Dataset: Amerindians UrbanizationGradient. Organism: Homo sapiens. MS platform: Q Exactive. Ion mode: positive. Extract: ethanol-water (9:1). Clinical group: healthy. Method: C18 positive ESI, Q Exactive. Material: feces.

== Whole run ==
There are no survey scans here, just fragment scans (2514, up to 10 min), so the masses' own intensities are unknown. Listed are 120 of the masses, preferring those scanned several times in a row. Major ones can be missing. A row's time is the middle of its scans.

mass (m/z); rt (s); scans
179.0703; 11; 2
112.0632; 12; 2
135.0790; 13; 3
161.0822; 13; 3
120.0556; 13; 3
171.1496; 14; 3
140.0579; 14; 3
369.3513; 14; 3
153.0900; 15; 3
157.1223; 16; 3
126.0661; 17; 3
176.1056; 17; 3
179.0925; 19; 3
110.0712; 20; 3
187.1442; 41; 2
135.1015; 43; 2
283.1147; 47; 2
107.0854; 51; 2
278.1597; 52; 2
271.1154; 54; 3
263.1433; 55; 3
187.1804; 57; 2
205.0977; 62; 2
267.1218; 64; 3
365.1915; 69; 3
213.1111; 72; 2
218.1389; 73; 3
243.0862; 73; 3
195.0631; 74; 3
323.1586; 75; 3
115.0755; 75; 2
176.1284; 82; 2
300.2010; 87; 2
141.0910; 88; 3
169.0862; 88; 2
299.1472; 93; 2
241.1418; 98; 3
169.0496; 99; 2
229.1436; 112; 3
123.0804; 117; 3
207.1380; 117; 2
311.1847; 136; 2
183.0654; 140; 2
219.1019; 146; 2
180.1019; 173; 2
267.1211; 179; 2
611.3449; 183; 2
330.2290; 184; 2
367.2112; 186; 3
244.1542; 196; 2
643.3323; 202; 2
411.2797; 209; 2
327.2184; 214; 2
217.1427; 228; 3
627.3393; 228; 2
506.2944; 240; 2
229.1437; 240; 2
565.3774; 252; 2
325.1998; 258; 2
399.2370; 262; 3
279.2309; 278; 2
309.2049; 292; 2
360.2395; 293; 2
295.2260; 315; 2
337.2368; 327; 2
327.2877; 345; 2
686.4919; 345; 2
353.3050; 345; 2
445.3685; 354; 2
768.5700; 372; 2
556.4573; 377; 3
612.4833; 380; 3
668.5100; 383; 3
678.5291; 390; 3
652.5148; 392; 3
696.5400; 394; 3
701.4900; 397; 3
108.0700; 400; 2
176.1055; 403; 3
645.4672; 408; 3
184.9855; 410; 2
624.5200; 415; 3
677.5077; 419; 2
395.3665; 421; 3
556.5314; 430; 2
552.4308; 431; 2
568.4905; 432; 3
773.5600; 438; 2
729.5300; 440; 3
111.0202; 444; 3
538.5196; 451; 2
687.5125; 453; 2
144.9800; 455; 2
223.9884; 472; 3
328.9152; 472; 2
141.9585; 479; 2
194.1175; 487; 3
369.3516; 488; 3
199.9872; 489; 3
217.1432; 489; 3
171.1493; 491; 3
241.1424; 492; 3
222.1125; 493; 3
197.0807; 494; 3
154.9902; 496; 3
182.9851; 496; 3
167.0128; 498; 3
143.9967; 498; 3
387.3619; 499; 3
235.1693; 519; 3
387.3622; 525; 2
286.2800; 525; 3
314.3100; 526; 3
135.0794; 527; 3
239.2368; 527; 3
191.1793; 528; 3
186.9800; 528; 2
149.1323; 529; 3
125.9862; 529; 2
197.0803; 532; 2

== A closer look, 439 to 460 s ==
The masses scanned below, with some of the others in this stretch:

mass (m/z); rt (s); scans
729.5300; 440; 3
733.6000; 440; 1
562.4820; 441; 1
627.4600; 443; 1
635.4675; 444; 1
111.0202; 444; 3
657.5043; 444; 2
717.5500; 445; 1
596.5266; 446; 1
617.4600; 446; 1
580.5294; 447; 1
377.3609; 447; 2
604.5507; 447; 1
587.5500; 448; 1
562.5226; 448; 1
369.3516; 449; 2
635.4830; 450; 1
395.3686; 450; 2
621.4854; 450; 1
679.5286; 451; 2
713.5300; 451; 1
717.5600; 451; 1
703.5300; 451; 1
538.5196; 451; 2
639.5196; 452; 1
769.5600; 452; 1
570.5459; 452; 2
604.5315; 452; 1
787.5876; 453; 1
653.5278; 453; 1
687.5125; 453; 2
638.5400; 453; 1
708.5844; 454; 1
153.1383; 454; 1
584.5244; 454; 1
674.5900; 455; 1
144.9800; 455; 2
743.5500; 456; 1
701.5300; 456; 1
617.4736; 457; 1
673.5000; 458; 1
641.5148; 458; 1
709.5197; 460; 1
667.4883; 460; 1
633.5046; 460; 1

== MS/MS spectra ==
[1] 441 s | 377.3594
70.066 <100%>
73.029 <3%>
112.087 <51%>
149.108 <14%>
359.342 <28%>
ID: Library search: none. Formula: undetermined. By mass alone: 149.108 C9H13N2+, 112.087 C5H10N3+, 70.066 C4H8N+. Often a marker: 70.066 (proline immonium); isomers are possible.

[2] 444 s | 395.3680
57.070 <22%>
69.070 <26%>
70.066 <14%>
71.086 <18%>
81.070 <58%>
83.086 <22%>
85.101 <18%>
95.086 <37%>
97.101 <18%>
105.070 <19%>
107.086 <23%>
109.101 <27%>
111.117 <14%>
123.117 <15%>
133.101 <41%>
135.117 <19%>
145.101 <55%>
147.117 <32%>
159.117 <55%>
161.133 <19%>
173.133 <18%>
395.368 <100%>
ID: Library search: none. Formula: undetermined. By mass alone: 173.133 C13H17+, 161.133 C12H17+, 159.117 C12H15+, 147.117 C11H15+, 145.101 C11H13+, 135.117 C10H15+, 123.117 C9H15+, 111.117 C8H15+, 109.101 C8H13+, 107.086 C8H11+, 105.070 C8H9+, 97.101 C7H13+, 95.086 C7H11+, 85.101 C6H13+, 83.086 C6H11+, 81.070 C6H9+, 71.086 C5H11+, 70.066 C4H8N+, 69.070 C5H9+, 57.070 C4H9+. Often a marker: 70.066 (proline immonium); isomers are possible.

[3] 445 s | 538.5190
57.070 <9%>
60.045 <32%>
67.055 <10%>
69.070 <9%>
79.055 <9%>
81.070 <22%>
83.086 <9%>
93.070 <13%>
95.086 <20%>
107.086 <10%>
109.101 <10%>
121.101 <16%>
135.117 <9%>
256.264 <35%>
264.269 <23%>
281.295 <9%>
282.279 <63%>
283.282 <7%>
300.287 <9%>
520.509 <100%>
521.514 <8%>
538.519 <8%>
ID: [M+H]+ of Cer 34:1;O2, C34H67NO3.
Peaks: 57.070 C4H9+ | 60.045 C2H6NO+ | 67.055 C5H7+ | 69.070 C5H9+ | 79.055 C6H7+ | 81.070 C6H9+ | 83.086 C6H11+ | 93.070 C7H9+ | 95.086 C7H11+ | 107.086 C8H11+ | 109.101 C8H13+ | 135.117 C10H15+ | 256.264 C16H34NO+ | 264.269 C18H34N+ | 282.279 C18H36NO+ | 520.509 C34H66NO2+ (H2O lost) | 538.519 precursor

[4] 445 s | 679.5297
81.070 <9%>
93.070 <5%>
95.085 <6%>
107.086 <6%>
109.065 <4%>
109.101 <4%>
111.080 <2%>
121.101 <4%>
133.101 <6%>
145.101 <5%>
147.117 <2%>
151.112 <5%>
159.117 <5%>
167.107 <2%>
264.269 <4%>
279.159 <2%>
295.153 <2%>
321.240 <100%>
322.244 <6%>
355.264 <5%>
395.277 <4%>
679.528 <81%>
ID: Ion formula probably C42H72NaO5+. This ion alone may not settle the call.
Peaks: 81.070 C6H9+ | 93.070 C7H9+ | 95.085 C7H11+ | 107.086 C8H11+ | 109.065 C7H9O+ | 109.101 C8H13+ | 145.101 C11H13+ | 151.112 C10H15O+ | 159.117 C12H15+ | 321.240 C18H34NaO3+ | 355.264 C24H35O2+ | 395.277 C21H40NaO5+ | 679.528 precursor

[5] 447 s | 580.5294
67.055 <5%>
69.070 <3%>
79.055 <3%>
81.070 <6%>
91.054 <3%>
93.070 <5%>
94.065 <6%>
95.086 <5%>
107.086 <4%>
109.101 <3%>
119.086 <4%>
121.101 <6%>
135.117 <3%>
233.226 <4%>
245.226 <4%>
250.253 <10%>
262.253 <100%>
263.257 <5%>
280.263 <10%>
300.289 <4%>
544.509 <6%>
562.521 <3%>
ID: Likely formula C36H69NO4 ([M+H]+, ion C36H70NO4+). Likely class: Fatty Acyls.
Peaks: 67.055 C5H7+ | 81.070 C6H9+ | 93.070 C7H9+ | 94.065 C6H8N+ | 95.086 C7H11+ | 107.086 C8H11+ | 245.226 C18H29+ | 250.253 C17H32N+ | 262.253 C18H32N+ | 280.263 C18H34NO+ | 544.509 C36H66NO2+ (2 H2O lost)

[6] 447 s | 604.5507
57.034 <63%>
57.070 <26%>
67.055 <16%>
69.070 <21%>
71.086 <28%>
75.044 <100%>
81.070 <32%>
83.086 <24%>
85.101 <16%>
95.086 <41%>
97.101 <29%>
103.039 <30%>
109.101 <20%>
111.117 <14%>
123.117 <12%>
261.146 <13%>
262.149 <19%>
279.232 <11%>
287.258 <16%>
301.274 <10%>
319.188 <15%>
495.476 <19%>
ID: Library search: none. Ranked ion formulas (unconfirmed): C35H74NO6+ 0.58. The first would be C35H70O6 as [M+NH4]+. If C35H74NO6+: fragments: 495.476 C32H63O3+, 301.274 C18H37O3+, 287.258 C17H35O3+, 279.232 C18H31O2+, 123.117 C9H15+, 111.117 C8H15+, 109.101 C8H13+, 103.039 C4H7O3+, 97.101 C7H13+, 95.086 C7H11+, 85.101 C6H13+, 83.086 C6H11+, 81.070 C6H9+, 75.044 C3H7O2+, 71.086 C5H11+, 69.070 C5H9+, 67.055 C5H7+, 57.070 C4H9+, 57.034 C3H5O+.

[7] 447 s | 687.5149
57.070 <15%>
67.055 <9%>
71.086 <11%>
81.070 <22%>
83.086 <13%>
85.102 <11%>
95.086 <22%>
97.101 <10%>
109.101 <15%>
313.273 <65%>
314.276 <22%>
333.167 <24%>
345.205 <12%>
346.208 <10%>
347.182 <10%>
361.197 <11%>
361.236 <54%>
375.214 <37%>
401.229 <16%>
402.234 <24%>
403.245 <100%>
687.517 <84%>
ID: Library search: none. Formula: undetermined. By mass alone: 109.101 C8H13+, 97.101 C7H13+, 95.086 C7H11+, 85.102 C6H13+, 83.086 C6H11+, 81.070 C6H9+, 71.086 C5H11+, 67.055 C5H7+, 57.070 C4H9+.

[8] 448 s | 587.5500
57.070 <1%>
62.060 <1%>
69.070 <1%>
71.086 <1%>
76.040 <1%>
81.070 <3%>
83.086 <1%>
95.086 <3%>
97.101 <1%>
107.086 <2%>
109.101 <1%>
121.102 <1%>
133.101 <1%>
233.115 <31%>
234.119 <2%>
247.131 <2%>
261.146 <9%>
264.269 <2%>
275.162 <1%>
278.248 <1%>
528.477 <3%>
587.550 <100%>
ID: Ion formula probably C36H72N2NaO2+. This ion alone may not settle the call.

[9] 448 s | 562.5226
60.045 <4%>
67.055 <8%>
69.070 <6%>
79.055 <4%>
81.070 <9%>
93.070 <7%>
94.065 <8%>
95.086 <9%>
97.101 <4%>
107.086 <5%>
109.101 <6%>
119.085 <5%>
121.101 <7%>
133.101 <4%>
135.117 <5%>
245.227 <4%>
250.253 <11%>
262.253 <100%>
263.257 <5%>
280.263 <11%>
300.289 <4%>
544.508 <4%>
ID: A weak lead: Cer 36:3;O2, C36H67NO3, [M+H]+.
Peaks: 60.045 C2H6NO+ | 67.055 C5H7+ | 69.070 C5H9+ | 81.070 C6H9+ | 93.070 C7H9+ | 94.065 C6H8N+ | 95.086 C7H11+ | 107.086 C8H11+ | 109.101 C8H13+ | 119.085 C9H11+ | 135.117 C10H15+ | 250.253 C17H32N+ | 262.253 C18H32N+ | 280.263 C18H34NO+ | 544.508 C36H66NO2+ (H2O lost)

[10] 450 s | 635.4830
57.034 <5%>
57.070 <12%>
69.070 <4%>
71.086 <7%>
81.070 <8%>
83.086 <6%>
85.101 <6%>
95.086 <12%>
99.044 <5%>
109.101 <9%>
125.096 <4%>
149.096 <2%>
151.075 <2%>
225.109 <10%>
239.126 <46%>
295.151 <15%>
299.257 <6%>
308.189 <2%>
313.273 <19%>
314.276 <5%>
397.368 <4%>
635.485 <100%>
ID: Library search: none. Formula: undetermined. By mass alone: 109.101 C8H13+, 95.086 C7H11+, 85.101 C6H13+, 83.086 C6H11+, 81.070 C6H9+, 71.086 C5H11+, 69.070 C5H9+, 57.070 C4H9+, 57.034 C3H5O+.

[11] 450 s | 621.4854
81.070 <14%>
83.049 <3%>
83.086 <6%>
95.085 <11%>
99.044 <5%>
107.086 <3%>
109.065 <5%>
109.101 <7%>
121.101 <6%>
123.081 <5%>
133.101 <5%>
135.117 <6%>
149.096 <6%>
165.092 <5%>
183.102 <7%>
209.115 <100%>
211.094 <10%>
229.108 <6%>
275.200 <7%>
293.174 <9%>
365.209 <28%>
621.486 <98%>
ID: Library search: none. Ranked ion formulas (unconfirmed): C39H66NaO4+ 0.10. By mass alone: 165.092 C10H13O2+, 135.117 C10H15+, 109.101 C8H13+, 109.065 C7H9O+, 95.085 C7H11+, 83.086 C6H11+, 81.070 C6H9+.

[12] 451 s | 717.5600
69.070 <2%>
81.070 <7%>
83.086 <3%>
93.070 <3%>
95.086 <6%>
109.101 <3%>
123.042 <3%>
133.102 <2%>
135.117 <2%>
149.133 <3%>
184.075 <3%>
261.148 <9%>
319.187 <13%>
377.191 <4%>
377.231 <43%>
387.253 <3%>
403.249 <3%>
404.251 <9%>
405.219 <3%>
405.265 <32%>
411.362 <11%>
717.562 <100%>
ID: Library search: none. Formula: undetermined. By mass alone: 149.133 C11H17+, 135.117 C10H15+, 109.101 C8H13+, 95.086 C7H11+, 93.070 C7H9+, 83.086 C6H11+, 81.070 C6H9+, 69.070 C5H9+.

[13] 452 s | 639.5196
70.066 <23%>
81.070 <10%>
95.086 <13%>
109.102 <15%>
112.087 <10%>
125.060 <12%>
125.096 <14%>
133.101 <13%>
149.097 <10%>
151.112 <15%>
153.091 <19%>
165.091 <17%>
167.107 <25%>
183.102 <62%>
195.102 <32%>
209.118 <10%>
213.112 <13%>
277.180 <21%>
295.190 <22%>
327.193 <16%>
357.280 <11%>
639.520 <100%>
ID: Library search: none. Formula: undetermined. By mass alone: 151.112 C10H15O+, 149.097 C10H13O+, 125.060 C7H9O2+, 112.087 C5H10N3+, 109.102 C8H13+, 95.086 C7H11+, 81.070 C6H9+, 70.066 C4H8N+. Often a marker: 70.066 (proline immonium); isomers are possible.

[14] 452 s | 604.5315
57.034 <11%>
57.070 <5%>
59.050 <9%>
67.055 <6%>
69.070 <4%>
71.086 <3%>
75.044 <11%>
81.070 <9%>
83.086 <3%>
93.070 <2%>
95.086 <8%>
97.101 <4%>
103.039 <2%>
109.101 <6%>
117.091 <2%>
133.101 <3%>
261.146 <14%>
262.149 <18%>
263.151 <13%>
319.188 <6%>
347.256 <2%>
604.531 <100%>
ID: Ion formula probably C38H70NO4+. This scan alone may not settle the call.
Peaks: 57.034 C3H5O+ | 57.070 C4H9+ | 59.050 C3H7O+ | 67.055 C5H7+ | 69.070 C5H9+ | 71.086 C5H11+ | 75.044 C3H7O2+ | 81.070 C6H9+ | 83.086 C6H11+ | 93.070 C7H9+ | 95.086 C7H11+ | 97.101 C7H13+ | 103.039 C4H7O3+ | 109.101 C8H13+ | 117.091 C6H13O2+ | 263.151 C15H21NO3+• | 604.531 precursor

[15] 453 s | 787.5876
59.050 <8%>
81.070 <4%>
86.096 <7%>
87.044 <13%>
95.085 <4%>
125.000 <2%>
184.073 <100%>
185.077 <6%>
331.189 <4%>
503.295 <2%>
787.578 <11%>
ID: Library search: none. Formula: undetermined. By mass alone: 87.044 C4H7O2+, 86.096 C5H12N+, 59.050 C3H7O+.

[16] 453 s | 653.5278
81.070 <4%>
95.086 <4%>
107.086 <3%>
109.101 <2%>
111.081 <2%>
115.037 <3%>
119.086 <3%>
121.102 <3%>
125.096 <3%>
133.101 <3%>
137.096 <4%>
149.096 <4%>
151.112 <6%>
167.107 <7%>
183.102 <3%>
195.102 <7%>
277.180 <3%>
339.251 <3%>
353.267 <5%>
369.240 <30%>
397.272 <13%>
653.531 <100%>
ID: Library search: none. Formula: undetermined. By mass alone: 151.112 C10H15O+, 149.096 C10H13O+, 137.096 C9H13O+, 119.086 C9H11+, 111.081 C7H11O+, 109.101 C8H13+, 107.086 C8H11+, 95.086 C7H11+, 81.070 C6H9+.

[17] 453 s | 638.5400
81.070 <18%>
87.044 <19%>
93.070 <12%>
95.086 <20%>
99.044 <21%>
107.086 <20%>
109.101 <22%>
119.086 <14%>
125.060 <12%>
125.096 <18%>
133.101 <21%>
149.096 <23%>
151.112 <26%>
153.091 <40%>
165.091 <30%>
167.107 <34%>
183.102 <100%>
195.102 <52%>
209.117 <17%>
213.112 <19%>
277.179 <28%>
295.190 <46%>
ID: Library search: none. Formula: undetermined. By mass alone: 151.112 C10H15O+, 149.096 C10H13O+, 125.060 C7H9O2+, 119.086 C9H11+, 109.101 C8H13+, 107.086 C8H11+, 99.044 C5H7O2+, 95.086 C7H11+, 93.070 C7H9+, 87.044 C4H7O2+, 81.070 C6H9+.

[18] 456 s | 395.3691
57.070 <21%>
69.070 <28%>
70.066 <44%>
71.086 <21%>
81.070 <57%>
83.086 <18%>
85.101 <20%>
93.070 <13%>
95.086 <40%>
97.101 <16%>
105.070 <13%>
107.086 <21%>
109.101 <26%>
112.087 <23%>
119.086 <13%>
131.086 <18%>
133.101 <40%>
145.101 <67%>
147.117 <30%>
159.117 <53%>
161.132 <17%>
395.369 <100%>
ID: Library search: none. Formula: undetermined. By mass alone: 161.132 C12H17+, 159.117 C12H15+, 147.117 C11H15+, 145.101 C11H13+, 131.086 C10H11+, 119.086 C9H11+, 112.087 C5H10N3+, 109.101 C8H13+, 107.086 C8H11+, 105.070 C8H9+, 97.101 C7H13+, 95.086 C7H11+, 93.070 C7H9+, 85.101 C6H13+, 83.086 C6H11+, 81.070 C6H9+, 71.086 C5H11+, 70.066 C4H8N+, 69.070 C5H9+, 57.070 C4H9+. Often a marker: 70.066 (proline immonium); isomers are possible.

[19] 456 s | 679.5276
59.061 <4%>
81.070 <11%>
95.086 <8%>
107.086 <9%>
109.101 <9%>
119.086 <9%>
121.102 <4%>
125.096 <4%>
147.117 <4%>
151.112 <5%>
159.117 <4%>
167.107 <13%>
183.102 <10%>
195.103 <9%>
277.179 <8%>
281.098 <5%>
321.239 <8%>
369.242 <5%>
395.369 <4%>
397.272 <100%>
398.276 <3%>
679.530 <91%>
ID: Ion formula probably C42H72NaO5+. This ion alone may not settle the call.
Peaks: 81.070 C6H9+ | 95.086 C7H11+ | 107.086 C8H11+ | 109.101 C8H13+ | 119.086 C9H11+ | 151.112 C10H15O+ | 167.107 C10H15O2+ | 183.102 C10H15O3+ | 195.103 C11H15O3+ | 277.179 C17H25O3+ | 321.239 C18H34NaO3+ | 397.272 C24H38NaO3+ | 679.530 precursor

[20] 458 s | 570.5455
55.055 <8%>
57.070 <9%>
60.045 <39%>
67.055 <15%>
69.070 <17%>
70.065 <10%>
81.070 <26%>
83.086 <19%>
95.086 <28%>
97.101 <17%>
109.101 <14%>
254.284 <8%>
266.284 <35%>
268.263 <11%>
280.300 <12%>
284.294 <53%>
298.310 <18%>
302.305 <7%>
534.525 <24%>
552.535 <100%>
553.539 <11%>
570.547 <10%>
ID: Likely formula C35H71NO4 ([M+H]+, ion C35H72NO4+). Likely class: Sphingolipids.
Peaks: 55.055 C4H7+ | 57.070 C4H9+ | 60.045 C2H6NO+ | 67.055 C5H7+ | 69.070 C5H9+ | 70.065 C4H8N+ | 81.070 C6H9+ | 83.086 C6H11+ | 95.086 C7H11+ | 97.101 C7H13+ | 109.101 C8H13+ | 254.284 C17H36N+ | 266.284 C18H36N+ | 268.263 C17H34NO+ | 280.300 C19H38N+ | 284.294 C18H38NO+ | 298.310 C19H40NO+ | 302.305 C18H40NO2+ | 534.525 C35H68NO2+ (2 H2O lost) | 552.535 C35H70NO3+ (H2O lost) | 570.547 precursor

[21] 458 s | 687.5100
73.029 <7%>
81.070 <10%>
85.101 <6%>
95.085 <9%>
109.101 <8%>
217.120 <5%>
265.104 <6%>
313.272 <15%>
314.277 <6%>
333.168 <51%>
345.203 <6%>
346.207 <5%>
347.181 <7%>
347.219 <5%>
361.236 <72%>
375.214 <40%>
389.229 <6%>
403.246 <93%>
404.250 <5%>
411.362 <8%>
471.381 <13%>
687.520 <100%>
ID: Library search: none. Formula: undetermined. By mass alone: 109.101 C8H13+, 95.085 C7H11+, 85.101 C6H13+, 81.070 C6H9+, 73.029 C3H5O2+.

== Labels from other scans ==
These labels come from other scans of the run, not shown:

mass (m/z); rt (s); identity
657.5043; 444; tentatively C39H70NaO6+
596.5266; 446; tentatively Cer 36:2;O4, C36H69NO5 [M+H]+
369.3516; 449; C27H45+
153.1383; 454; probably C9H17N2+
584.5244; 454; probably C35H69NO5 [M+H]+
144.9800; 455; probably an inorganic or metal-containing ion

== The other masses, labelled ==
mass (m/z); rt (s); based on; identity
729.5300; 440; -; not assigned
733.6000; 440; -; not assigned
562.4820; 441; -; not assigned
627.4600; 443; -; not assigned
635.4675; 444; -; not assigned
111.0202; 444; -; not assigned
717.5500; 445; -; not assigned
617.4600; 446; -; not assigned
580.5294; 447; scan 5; probably C36H69NO4 [M+H]+
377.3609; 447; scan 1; not assigned
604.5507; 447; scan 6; not assigned
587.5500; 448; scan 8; tentatively C36H72N2NaO2+
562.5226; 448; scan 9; tentatively Cer 36:3;O2, C36H67NO3 [M+H]+
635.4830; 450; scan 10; not assigned
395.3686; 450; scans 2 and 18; not assigned
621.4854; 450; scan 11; not assigned
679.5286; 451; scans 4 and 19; tentatively C42H72NaO5+
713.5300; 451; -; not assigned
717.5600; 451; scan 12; not assigned
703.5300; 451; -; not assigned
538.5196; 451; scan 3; Cer 34:1;O2, C34H67NO3 [M+H]+
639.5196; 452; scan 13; not assigned
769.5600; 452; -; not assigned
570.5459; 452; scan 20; probably C35H71NO4 [M+H]+
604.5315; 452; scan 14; tentatively C38H70NO4+
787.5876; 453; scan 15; not assigned
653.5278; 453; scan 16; not assigned
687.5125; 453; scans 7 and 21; not assigned
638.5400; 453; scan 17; not assigned
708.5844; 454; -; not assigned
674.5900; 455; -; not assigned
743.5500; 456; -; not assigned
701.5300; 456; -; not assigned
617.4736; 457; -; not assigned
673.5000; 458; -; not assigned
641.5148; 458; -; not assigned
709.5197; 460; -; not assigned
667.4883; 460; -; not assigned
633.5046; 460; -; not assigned